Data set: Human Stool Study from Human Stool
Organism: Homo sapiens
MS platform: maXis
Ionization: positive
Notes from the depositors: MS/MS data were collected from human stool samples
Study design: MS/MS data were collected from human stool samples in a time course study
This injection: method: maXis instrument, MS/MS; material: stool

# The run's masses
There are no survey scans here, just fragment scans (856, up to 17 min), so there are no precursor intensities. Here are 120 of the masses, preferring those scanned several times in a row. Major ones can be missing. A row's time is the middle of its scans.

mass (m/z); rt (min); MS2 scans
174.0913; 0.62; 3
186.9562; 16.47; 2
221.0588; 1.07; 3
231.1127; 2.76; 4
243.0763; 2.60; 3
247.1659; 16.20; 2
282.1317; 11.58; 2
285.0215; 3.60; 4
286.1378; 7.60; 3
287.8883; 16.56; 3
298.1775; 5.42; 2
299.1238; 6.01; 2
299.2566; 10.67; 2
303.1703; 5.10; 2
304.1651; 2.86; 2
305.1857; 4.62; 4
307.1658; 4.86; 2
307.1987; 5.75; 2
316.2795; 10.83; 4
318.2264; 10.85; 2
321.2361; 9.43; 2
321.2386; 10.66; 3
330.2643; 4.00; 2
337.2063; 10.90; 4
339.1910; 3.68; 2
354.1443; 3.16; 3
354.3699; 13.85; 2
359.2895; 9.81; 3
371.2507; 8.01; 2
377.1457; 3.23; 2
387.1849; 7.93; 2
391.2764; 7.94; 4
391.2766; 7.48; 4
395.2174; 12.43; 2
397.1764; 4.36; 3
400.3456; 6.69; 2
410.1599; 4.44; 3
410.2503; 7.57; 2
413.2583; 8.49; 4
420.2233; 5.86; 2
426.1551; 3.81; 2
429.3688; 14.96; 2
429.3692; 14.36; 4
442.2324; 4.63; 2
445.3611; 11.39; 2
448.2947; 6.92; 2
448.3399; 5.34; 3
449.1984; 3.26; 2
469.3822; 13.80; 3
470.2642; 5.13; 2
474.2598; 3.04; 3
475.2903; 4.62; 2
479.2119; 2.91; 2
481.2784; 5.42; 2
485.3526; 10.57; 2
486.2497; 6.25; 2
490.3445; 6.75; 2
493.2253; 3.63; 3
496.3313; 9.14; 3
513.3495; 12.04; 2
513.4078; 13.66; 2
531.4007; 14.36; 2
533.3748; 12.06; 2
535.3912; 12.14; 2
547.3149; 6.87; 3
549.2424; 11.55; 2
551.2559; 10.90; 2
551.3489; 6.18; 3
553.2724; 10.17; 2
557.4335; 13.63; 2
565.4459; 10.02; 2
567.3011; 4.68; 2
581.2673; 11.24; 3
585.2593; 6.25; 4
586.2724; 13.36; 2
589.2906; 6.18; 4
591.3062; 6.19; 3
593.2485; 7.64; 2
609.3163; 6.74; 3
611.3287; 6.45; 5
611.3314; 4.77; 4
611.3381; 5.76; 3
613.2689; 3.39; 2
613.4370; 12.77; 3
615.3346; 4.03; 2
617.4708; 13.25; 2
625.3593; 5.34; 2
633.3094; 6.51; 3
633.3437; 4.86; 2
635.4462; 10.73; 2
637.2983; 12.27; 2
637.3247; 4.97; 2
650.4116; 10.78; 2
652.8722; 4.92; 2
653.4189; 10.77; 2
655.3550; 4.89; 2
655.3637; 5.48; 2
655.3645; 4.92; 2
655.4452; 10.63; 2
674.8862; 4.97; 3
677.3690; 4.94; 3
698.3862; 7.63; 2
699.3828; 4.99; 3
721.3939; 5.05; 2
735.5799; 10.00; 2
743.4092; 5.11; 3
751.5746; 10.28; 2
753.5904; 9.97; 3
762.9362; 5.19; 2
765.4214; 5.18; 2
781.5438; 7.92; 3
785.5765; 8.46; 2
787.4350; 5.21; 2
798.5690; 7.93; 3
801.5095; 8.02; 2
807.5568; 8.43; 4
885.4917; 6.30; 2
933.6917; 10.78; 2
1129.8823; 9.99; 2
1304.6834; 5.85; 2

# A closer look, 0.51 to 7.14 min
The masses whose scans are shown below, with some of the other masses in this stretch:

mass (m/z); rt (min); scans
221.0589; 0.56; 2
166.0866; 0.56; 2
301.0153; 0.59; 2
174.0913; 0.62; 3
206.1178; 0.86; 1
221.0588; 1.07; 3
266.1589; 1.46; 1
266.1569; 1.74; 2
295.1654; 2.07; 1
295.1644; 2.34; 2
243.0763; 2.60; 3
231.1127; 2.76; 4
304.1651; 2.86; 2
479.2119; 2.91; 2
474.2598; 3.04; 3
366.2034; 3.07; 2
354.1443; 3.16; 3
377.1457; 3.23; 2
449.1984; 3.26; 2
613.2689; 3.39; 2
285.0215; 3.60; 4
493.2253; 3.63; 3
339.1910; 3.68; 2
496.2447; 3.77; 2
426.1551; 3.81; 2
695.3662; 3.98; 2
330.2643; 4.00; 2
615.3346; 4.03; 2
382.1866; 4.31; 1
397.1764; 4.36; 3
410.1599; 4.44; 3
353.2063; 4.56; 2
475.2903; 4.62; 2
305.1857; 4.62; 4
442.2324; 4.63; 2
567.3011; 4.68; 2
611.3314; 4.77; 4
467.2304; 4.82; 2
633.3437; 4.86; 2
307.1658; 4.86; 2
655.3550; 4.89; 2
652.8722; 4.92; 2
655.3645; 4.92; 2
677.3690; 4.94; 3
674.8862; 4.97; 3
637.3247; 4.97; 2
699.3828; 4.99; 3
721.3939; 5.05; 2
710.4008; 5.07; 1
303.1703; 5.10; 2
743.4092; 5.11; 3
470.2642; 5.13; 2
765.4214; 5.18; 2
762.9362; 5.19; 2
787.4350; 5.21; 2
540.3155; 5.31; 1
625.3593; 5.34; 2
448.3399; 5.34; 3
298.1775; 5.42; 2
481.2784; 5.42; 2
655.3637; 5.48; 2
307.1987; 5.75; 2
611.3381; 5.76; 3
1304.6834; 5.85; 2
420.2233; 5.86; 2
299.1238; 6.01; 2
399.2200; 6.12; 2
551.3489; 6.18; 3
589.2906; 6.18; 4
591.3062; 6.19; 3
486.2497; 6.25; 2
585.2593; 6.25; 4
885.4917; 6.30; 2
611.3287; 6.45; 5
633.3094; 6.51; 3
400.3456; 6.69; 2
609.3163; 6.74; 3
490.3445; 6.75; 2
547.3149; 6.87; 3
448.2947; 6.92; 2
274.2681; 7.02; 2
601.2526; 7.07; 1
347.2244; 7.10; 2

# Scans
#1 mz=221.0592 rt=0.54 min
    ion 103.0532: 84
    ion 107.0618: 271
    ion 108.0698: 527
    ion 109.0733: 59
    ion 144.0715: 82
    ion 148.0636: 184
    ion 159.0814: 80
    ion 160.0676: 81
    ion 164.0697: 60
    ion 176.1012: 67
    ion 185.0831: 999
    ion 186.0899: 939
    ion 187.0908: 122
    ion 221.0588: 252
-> C10H10ClN4+; most likely C10H9ClN4 as [M+H]+. No structure assigned. This scan alone may not settle the call.
Fragment ions: m/z 103.0532 C8H7+; m/z 107.0618 C6H7N2+; m/z 185.0831 C10H9N4+ (HCl lost); m/z 221.0588 precursor
Candidates for C10H9ClN4 [M+H]+, with the chance of each: 4-N-(6-chloropyridazin-3-yl)benzene-1,4-diamine, Nc1ccc(Nc2ccc(Cl)nn2)cc1: 0.26; 4-N-(5-chloropyrimidin-2-yl)benzene-1,4-diamine, Nc1ccc(Nc2ncc(Cl)cn2)cc1: 0.04; Nc1ccc(Nc2nccc(Cl)n2)cc1 (in silico): 0.03; not listed: 0.67

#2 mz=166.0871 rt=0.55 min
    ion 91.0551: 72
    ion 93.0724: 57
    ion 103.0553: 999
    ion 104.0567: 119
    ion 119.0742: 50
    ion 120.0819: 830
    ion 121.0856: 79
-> [M+H]+ of C9H11NO2; a weak lead is Phenylalanine, NC(Cc1ccccc1)C(=O)O or something close to it.
Fragment ions: m/z 91.0551 C7H7+ (C2H5NO2 lost); m/z 103.0553 C8H7+ (CH5NO2 lost); m/z 120.0819 C8H10N+ (CH2O2 lost)
Candidates for C9H11NO2 [M+H]+, with the chance of each: Phenylalanine, NC(Cc1ccccc1)C(=O)O: 0.35; not listed: 0.65

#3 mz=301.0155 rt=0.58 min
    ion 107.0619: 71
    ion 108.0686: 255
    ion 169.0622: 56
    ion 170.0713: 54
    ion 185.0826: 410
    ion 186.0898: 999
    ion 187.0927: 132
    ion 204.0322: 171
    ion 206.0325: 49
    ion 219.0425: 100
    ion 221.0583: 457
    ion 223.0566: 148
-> Precursor loses SO3 to 221.0583. Formula candidates: C10H10ClN4O3S+, score 0.15.

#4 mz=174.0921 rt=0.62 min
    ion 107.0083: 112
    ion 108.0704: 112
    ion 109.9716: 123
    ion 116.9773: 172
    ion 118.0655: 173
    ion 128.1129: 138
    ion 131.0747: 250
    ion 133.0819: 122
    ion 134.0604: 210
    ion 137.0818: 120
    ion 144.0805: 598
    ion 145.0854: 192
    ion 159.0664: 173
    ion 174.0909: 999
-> Ion formula probably C11H12NO+.

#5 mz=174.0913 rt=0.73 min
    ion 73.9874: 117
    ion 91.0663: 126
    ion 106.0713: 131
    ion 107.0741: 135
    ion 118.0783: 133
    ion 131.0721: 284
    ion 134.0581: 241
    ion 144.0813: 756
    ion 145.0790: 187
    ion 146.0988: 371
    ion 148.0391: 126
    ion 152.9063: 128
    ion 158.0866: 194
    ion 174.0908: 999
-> C11H12NO+; most likely C11H11NO as [M+H]+. No structure assigned.

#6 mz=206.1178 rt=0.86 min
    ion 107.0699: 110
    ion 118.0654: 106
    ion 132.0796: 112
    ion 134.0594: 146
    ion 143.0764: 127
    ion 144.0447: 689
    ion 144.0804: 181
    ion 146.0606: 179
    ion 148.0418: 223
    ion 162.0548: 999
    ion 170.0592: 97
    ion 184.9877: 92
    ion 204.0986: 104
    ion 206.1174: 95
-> C12H16NO2+; most likely C12H15NO2 as [M+H]+. No structure assigned.
Fragment ions: m/z 118.0654 C8H8N+ (C4H8O2 lost); m/z 132.0796 C9H10N+ (C3H6O2 lost); m/z 134.0594 C8H8NO+ (C4H8O lost); m/z 144.0447 C9H6NO+; m/z 144.0804 C10H10N+ (C2H6O2 lost); m/z 146.0606 C9H8NO+ (C3H8O lost); m/z 162.0548 C9H8NO2+ (C3H8 lost); m/z 206.1174 precursor

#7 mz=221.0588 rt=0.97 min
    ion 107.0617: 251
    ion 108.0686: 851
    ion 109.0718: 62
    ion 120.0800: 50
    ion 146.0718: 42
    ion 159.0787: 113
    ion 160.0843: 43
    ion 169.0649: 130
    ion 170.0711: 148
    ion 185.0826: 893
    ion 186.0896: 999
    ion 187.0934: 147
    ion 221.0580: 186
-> C10H10ClN4+; most likely C10H9ClN4 as [M+H]+. No structure assigned. This scan alone may not settle the call.
Fragment ions: m/z 107.0617 C6H7N2+; m/z 120.0800 C8H10N+; m/z 146.0718 C8H8N3+ (C2H2ClN lost); m/z 170.0711 C10H8N3+ (H2ClN lost); m/z 185.0826 C10H9N4+ (HCl lost); m/z 221.0580 precursor
Candidates for C10H9ClN4 [M+H]+, with the chance of each: 4-N-(6-chloropyridazin-3-yl)benzene-1,4-diamine, Nc1ccc(Nc2ccc(Cl)nn2)cc1: 0.26; 4-N-(5-chloropyrimidin-2-yl)benzene-1,4-diamine, Nc1ccc(Nc2ncc(Cl)cn2)cc1: 0.04; Nc1ccc(Nc2nccc(Cl)n2)cc1 (in silico): 0.03; not listed: 0.67

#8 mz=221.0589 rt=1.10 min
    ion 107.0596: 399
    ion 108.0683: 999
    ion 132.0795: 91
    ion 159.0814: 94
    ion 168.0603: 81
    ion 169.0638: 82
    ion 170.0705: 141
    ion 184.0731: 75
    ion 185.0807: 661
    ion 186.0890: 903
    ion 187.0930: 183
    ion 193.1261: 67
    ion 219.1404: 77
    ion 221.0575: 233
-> C10H10ClN4+; most likely C10H9ClN4 as [M+H]+. No structure assigned.
Fragment ions: m/z 107.0596 C6H7N2+; m/z 132.0795 C9H10N+ (CClN3 lost); m/z 170.0705 C10H8N3+ (H2ClN lost); m/z 185.0807 C10H9N4+ (HCl lost); m/z 221.0575 precursor
Candidates for C10H9ClN4 [M+H]+, with the chance of each: 4-N-(6-chloropyridazin-3-yl)benzene-1,4-diamine, Nc1ccc(Nc2ccc(Cl)nn2)cc1: 0.22; not listed: 0.78

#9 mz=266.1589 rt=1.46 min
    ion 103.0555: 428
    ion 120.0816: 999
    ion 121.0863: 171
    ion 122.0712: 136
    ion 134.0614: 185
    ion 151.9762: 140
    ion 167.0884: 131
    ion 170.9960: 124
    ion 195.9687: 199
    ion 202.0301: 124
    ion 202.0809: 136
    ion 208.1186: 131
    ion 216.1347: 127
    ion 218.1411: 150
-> Ion formula probably C14H21N2O3+. What was isolated is the M+1 isotope of that ion.

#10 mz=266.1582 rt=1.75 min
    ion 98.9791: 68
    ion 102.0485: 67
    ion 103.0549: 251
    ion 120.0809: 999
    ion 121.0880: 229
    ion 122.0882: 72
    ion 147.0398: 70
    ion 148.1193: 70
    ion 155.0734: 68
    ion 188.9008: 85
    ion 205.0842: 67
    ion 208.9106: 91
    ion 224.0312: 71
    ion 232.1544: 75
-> C14H21N2O3+; most likely C14H20N2O3 as [M+H]+. No structure assigned. What was isolated is the M+1 isotope of that ion.

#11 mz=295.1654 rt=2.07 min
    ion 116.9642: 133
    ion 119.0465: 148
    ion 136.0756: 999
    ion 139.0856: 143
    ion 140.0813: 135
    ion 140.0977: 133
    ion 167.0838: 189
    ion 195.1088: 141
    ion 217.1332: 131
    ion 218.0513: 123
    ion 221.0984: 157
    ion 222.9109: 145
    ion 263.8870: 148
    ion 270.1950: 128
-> Ion formula C15H23N2O4+; adduct and structure open. This scan alone may not settle the call. Much of the strong signal is not assigned to this ion.

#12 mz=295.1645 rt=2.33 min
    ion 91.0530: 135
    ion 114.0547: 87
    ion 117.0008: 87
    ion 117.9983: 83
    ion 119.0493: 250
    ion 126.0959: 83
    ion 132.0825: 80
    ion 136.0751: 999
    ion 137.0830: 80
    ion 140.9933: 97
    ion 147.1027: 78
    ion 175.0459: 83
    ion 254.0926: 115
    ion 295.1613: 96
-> C15H23N2O4+; most likely C15H22N2O4 as [M+H]+. No structure assigned. Likely class: Carboxylic acids and derivatives.
Fragment ions: m/z 91.0530 C7H7+; m/z 114.0547 C5H8NO2+; m/z 119.0493 C8H7O+; m/z 132.0825 C9H10N+; m/z 136.0751 C8H10NO+; m/z 140.9933 C4HN2O4+; m/z 147.1027 C7H15O3+

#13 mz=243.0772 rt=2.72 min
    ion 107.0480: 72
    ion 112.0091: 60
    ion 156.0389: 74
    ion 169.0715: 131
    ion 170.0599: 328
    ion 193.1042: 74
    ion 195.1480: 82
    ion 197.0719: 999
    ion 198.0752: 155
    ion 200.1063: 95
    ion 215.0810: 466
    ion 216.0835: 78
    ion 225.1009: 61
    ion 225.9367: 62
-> C13H11N2O3+; most likely C13H10N2O3 as [M+H]+. No structure assigned.
Fragment ions: m/z 107.0480 C7H7O+; m/z 170.0599 C11H8NO+ (C2H3NO2 lost); m/z 197.0719 C12H9N2O+ (CH2O2 lost); m/z 215.0810 C12H11N2O2+ (CO lost)

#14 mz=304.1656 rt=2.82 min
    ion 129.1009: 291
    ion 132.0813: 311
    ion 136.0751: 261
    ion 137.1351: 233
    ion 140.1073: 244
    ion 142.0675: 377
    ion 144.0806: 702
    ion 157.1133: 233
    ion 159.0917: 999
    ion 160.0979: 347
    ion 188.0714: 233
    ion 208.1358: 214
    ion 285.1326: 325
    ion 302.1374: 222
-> Ion formula probably C16H22N3O3+. Much of the strong signal is not assigned to this ion.

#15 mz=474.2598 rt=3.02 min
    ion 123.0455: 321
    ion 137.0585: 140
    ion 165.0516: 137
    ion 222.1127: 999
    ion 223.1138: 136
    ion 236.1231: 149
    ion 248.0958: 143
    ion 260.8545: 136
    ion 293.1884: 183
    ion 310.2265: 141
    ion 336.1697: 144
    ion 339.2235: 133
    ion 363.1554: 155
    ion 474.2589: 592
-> Ion formula probably C25H36N3O6+.
Fragment ions: m/z 123.0455 C7H7O2+; m/z 165.0516 C4H9N2O5+; m/z 222.1127 C12H16NO3+; m/z 236.1231 C8H18N3O5+; m/z 310.2265 C20H28N3+; m/z 474.2589 precursor

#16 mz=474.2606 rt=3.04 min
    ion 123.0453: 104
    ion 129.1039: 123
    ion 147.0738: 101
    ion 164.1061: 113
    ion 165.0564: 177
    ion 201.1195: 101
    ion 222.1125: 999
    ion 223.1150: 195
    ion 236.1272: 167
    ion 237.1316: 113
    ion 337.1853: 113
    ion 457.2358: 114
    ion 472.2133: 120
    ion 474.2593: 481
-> Ion formula probably C25H36N3O6+.
Fragment ions: m/z 123.0453 C7H7O2+; m/z 129.1039 C6H13N2O+; m/z 164.1061 C10H14NO+; m/z 165.0564 C9H9O3+; m/z 222.1125 C12H16NO3+; m/z 236.1272 C13H18NO3+; m/z 237.1316 C10H21O6+; m/z 457.2358 C25H33N2O6+ (NH3 lost); m/z 474.2593 precursor
Candidates for C25H35N3O6 [M+H]+, with the chance of each: Di-dihydrocaffeoyl spermidine, O=C(CCc1ccc(O)c(O)c1)NCCCCNCCCNC(=O)CCc1ccc(O)c(O)c1: 0.21; not listed: 0.79

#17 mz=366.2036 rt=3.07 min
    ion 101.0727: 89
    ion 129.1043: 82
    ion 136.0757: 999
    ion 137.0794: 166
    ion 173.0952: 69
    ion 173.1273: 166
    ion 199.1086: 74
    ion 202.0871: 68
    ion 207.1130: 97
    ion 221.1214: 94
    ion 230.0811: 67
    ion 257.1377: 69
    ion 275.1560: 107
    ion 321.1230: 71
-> Ion formula probably C18H28N3O5+.
Fragment ions: m/z 101.0727 C4H9N2O+; m/z 136.0757 C8H10NO+; m/z 173.0952 C12H13O+; m/z 173.1273 C8H17N2O2+; m/z 199.1086 C9H15N2O3+; m/z 202.0871 C12H12NO2+; m/z 207.1130 C11H15N2O2+; m/z 257.1377 C13H21O5+
Candidates for C18H27N3O5 [M+H]+, with the chance of each: Tyr-Ala-Leu, CC(C)CC(NC(=O)C(C)NC(=O)C(N)Cc1ccc(O)cc1)C(=O)O: 0.07; Tyr-Ile-Ala, CCC(C)C(NC(=O)C(N)Cc1ccc(O)cc1)C(=O)NC(C)C(=O)O: 0.04; Tyr-Ala-Ile, CCC(C)C(NC(=O)C(C)NC(=O)C(N)Cc1ccc(O)cc1)C(=O)O: 0.03; not listed: 0.86

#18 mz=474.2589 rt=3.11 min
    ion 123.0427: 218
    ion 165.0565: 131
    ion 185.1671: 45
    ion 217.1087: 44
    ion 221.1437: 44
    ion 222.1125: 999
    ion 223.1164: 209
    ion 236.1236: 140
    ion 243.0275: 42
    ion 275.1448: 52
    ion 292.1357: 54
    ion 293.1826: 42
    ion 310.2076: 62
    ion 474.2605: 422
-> [M+H]+ of C25H35N3O6; a weak lead is Di-dihydrocaffeoyl spermidine, O=C(CCc1ccc(O)c(O)c1)NCCCCNCCCNC(=O)CCc1ccc(O)c(O)c1 or something close to it.
Fragment ions: m/z 185.1671 C10H21N2O+; m/z 217.1087 C10H17O5+; m/z 222.1125 C12H16NO3+; m/z 236.1236 C8H18N3O5+; m/z 243.0275 C13H7O5+; m/z 474.2605 precursor
Candidates for C25H35N3O6 [M+H]+, with the chance of each: Di-dihydrocaffeoyl spermidine, O=C(CCc1ccc(O)c(O)c1)NCCCCNCCCNC(=O)CCc1ccc(O)c(O)c1: 0.23; not listed: 0.77

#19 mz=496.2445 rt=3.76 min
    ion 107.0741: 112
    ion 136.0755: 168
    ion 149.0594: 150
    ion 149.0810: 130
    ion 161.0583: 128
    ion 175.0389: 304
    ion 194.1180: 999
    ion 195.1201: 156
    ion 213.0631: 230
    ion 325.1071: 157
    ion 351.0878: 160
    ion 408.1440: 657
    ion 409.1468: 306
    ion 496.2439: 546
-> C27H34N3O6+; most likely C27H33N3O6 as [M+H]+. No structure assigned. This scan alone may not settle the call.
Fragment ions: m/z 136.0755 C8H10NO+; m/z 149.0594 C9H9O2+; m/z 149.0810 C6H13O4+; m/z 175.0389 C10H7O3+; m/z 194.1180 C11H16NO2+; m/z 325.1071 C19H17O5+; m/z 351.0878 C20H15O6+; m/z 408.1440 C23H22NO6+ (C4H12N2 lost); m/z 496.2439 precursor
Candidates for C27H33N3O6 [M+H]+, with the chance of each: COc1ccc2cc1Oc1cc(cc(OC)c1O)C=CC(=O)NCCCCNCCCNC(=O)C=C2: 0.06; COc1cc2ccc1Oc1cc(cc(OC)c1O)C=CC(=O)NCCCCNCCCNC(=O)C=C2 (in silico): 0.04; COc1c2ccc(c1OC)Oc1cc(ccc1O)C=CC(=O)NCCCNCCCCNC(=O)C=C2: 0.03; not listed: 0.87

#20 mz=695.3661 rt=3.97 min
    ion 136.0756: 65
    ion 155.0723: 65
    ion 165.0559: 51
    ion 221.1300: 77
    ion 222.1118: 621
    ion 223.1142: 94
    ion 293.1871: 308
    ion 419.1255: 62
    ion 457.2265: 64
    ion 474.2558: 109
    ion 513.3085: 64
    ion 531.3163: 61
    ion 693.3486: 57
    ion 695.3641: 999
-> C37H51N4O9+; most likely C37H50N4O9 as [M+H]+. No structure assigned.
Fragment ions: m/z 136.0756 C8H10NO+; m/z 165.0559 C9H9O3+; m/z 222.1118 C12H16NO3+; m/z 419.1255 C23H19N2O6+; m/z 695.3641 precursor
Candidates for C37H50N4O9 [M+H]+, with the chance of each: NCCCN(CCCCN(CCCNC(=O)CCc1ccc(O)c(O)c1)C(=O)CCc1ccc(O)c(O)c1)C(=O)CCc1ccc(O)c(O)c1: 0.27; O=C(CCc1ccc(O)c(O)c1)NCCCNCCCCN(CCCNC(=O)CCc1ccc(O)c(O)c1)C(=O)CCc1ccc(O)c(O)c1 (in silico): 0.11; not listed: 0.62

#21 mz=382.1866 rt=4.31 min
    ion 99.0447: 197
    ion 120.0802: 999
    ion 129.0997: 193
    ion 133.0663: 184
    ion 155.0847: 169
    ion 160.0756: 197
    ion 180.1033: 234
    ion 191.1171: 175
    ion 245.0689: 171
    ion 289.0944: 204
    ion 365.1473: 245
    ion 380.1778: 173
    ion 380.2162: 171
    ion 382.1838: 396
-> Not annotated.

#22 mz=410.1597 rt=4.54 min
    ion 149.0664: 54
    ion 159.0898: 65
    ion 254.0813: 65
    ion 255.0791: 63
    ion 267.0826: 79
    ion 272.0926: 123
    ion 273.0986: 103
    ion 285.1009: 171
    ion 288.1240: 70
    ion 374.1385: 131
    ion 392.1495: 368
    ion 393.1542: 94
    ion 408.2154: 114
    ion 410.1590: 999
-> Ion formula probably C23H24NO6+.
Fragment ions: m/z 254.0813 C15H12NO3+; m/z 267.0826 C20H11O+; m/z 272.0926 C15H14NO4+; m/z 288.1240 C16H18NO4+; m/z 374.1385 C23H20NO4+ (2 H2O lost); m/z 392.1495 C23H22NO5+ (H2O lost); m/z 410.1590 precursor

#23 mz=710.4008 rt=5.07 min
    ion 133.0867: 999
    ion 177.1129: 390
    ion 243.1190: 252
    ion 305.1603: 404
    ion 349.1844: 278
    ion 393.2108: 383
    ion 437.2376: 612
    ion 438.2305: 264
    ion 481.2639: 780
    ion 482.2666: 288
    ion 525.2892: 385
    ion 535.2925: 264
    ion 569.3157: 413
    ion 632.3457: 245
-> Formula candidates: C37H61NO10P+, score 0.10.

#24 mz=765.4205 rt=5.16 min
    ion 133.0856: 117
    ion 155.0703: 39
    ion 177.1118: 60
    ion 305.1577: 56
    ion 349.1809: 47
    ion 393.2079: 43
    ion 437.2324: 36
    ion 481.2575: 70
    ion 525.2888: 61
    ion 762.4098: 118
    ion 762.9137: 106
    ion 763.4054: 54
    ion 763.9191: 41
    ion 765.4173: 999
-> Ion formula probably C37H65O16+. This scan alone may not settle the call.
Fragment ions: m/z 133.0856 C6H13O3+; m/z 155.0703 C8H11O3+; m/z 177.1118 C8H17O4+; m/z 305.1577 C14H25O7+; m/z 349.1809 C23H25O3+; m/z 525.2888 C24H45O12+
Candidates for C37H64O16 [M+H]+, with the chance of each: O=C(O)CCCCC(=O)OCCOCCOCCOCCOCCOCCOCCOCCOCCOCCOCCOCCOCc1ccccc1: 0.10; not listed: 0.90

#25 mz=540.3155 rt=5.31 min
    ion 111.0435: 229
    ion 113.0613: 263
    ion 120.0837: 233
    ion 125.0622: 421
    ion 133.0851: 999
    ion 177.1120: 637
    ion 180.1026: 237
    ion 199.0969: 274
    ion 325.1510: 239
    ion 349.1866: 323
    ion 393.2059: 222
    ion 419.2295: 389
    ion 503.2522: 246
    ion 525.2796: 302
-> By mass alone: 113.0613 C6H9O2+.

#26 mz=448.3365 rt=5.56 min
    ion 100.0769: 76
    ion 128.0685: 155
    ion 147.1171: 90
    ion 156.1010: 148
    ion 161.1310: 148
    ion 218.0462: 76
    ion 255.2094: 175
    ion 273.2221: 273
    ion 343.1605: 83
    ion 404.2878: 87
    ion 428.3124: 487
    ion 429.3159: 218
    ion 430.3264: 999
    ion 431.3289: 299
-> Ion formula probably C27H46NO4+. This scan alone may not settle the call.

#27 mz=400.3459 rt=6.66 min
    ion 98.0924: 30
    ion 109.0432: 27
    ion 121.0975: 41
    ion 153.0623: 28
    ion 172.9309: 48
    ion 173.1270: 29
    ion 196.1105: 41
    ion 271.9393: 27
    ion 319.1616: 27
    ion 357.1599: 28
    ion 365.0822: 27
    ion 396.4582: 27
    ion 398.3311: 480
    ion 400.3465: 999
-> Formula candidates: C23H46NO4+, score 0.10.

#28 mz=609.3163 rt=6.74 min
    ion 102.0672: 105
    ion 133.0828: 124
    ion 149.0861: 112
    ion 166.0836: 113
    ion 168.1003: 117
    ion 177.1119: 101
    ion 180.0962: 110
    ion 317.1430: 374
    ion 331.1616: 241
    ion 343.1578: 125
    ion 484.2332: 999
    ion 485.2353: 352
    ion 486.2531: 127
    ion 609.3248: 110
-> Unknown.

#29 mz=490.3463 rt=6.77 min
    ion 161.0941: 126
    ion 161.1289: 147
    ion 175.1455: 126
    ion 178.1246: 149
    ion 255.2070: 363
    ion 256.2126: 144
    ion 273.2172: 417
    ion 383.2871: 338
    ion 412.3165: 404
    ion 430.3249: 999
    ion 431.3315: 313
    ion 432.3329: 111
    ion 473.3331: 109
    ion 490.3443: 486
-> Ion formula probably C29H48NO5+. This scan alone may not settle the call. Much of the strong signal is not assigned to this ion.

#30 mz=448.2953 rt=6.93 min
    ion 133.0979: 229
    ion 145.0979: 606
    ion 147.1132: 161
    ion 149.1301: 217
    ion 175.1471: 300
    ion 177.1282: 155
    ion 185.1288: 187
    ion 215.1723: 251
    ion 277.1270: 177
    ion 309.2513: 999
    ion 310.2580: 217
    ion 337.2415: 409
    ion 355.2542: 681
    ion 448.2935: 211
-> No confident match or formula.

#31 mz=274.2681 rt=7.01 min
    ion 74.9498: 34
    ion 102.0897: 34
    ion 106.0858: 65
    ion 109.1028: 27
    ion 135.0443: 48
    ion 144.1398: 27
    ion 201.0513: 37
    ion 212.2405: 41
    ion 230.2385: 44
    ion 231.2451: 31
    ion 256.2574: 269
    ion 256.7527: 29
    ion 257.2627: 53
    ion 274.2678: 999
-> Precursor loses H2O to 256.2574.

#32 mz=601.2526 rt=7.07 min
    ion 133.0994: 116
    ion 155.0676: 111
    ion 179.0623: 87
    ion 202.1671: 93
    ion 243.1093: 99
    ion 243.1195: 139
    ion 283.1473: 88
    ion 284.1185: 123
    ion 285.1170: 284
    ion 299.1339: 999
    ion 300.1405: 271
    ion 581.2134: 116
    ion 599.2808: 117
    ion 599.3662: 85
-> Formula candidates: C32H38N2NaO8+, score 0.11.

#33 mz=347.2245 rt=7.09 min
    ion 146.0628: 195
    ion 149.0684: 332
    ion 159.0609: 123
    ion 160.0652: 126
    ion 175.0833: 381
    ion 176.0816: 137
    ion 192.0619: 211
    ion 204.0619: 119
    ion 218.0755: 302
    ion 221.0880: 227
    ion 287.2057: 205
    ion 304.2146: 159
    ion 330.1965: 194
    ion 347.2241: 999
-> Precursor loses NH3 to 330.1965, C2H4O2 to 287.2057.

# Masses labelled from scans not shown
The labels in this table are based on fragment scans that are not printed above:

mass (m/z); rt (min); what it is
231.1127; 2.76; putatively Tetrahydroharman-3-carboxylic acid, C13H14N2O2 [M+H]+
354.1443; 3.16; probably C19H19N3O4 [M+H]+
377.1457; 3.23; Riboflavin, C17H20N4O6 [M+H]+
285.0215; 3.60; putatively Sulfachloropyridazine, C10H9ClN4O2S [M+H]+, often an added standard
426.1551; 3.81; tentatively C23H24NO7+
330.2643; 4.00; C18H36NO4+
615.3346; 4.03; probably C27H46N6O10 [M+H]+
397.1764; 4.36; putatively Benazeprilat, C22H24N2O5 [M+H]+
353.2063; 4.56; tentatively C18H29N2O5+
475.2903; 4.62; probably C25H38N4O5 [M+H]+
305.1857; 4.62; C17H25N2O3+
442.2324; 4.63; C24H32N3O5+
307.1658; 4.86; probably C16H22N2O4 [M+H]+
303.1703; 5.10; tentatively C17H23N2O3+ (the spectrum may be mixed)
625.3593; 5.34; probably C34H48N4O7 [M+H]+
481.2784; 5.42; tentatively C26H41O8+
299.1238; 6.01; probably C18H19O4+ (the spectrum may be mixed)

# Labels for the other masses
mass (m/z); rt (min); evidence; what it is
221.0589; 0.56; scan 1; probably C10H9ClN4 [M+H]+
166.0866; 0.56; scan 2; tentatively Phenylalanine or an isomer, C9H11NO2 [M+H]+
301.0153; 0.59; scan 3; not assigned
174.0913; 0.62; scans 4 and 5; probably C11H11NO [M+H]+
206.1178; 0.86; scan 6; probably C12H15NO2 [M+H]+
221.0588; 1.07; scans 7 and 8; probably C10H9ClN4 [M+H]+
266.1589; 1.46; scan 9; perhaps an isotope peak of C14H21N2O3+
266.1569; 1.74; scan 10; perhaps an isotope peak of C14H21N2O3+
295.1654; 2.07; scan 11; probably C15H23N2O4+ (the spectrum may be mixed)
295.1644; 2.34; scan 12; probably C15H22N2O4 [M+H]+
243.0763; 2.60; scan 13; probably C13H10N2O3 [M+H]+
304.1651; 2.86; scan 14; tentatively C16H22N3O3+ (the spectrum may be mixed)
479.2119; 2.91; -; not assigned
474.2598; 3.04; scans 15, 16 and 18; tentatively Di-dihydrocaffeoyl spermidine or an isomer, C25H35N3O6 [M+H]+
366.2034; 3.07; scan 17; tentatively C18H28N3O5+
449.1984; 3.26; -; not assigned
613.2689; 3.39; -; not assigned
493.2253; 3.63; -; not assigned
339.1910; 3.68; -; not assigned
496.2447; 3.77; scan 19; probably C27H33N3O6 [M+H]+
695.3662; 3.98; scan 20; probably C37H50N4O9 [M+H]+
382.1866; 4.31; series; probably an ethoxylated polymer, one of a series with steps of C2H4O
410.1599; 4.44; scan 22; tentatively C23H24NO6+
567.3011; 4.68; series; probably an ethoxylated polymer, one of a series with steps of C2H4O
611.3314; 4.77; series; probably an ethoxylated polymer, one of a series with steps of C2H4O
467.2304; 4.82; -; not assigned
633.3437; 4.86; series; probably an ethoxylated polymer, one of a series with steps of C2H4O
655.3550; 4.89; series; probably an ethoxylated polymer, one of a series with steps of C2H4O
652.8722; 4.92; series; probably an ethoxylated polymer, one of a series with steps of C2H4O
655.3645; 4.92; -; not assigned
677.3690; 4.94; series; probably an ethoxylated polymer, one of a series with steps of C2H4O
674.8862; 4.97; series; probably an ethoxylated polymer, one of a series with steps of C2H4O
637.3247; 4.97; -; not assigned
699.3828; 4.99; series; probably an ethoxylated polymer, one of a series with steps of C2H4O
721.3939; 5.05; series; probably an ethoxylated polymer, one of a series with steps of C2H4O
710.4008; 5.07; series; probably an ethoxylated polymer, one of a series with steps of C2H4O
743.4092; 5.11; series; probably an ethoxylated polymer, one of a series with steps of C2H4O
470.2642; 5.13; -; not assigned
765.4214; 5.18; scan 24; tentatively C37H65O16+, in a PEG-type series, so probably a contaminant
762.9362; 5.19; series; probably an ethoxylated polymer, one of a series with steps of C2H4O
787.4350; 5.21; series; probably an ethoxylated polymer, one of a series with steps of C2H4O
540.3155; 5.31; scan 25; not assigned
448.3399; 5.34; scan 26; tentatively C27H46NO4+
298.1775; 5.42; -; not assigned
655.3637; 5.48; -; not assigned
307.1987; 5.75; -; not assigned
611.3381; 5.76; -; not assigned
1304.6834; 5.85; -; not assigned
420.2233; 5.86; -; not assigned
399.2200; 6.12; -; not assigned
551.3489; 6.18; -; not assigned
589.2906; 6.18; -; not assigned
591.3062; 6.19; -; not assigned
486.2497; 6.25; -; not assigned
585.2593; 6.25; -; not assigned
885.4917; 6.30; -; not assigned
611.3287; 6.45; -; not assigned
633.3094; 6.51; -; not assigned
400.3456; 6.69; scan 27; not assigned
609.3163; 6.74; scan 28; not assigned
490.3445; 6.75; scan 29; tentatively C29H48NO5+ (the spectrum may be mixed)
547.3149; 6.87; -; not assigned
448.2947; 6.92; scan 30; not assigned
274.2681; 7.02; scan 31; not assigned
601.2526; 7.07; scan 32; not assigned
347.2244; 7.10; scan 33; not assigned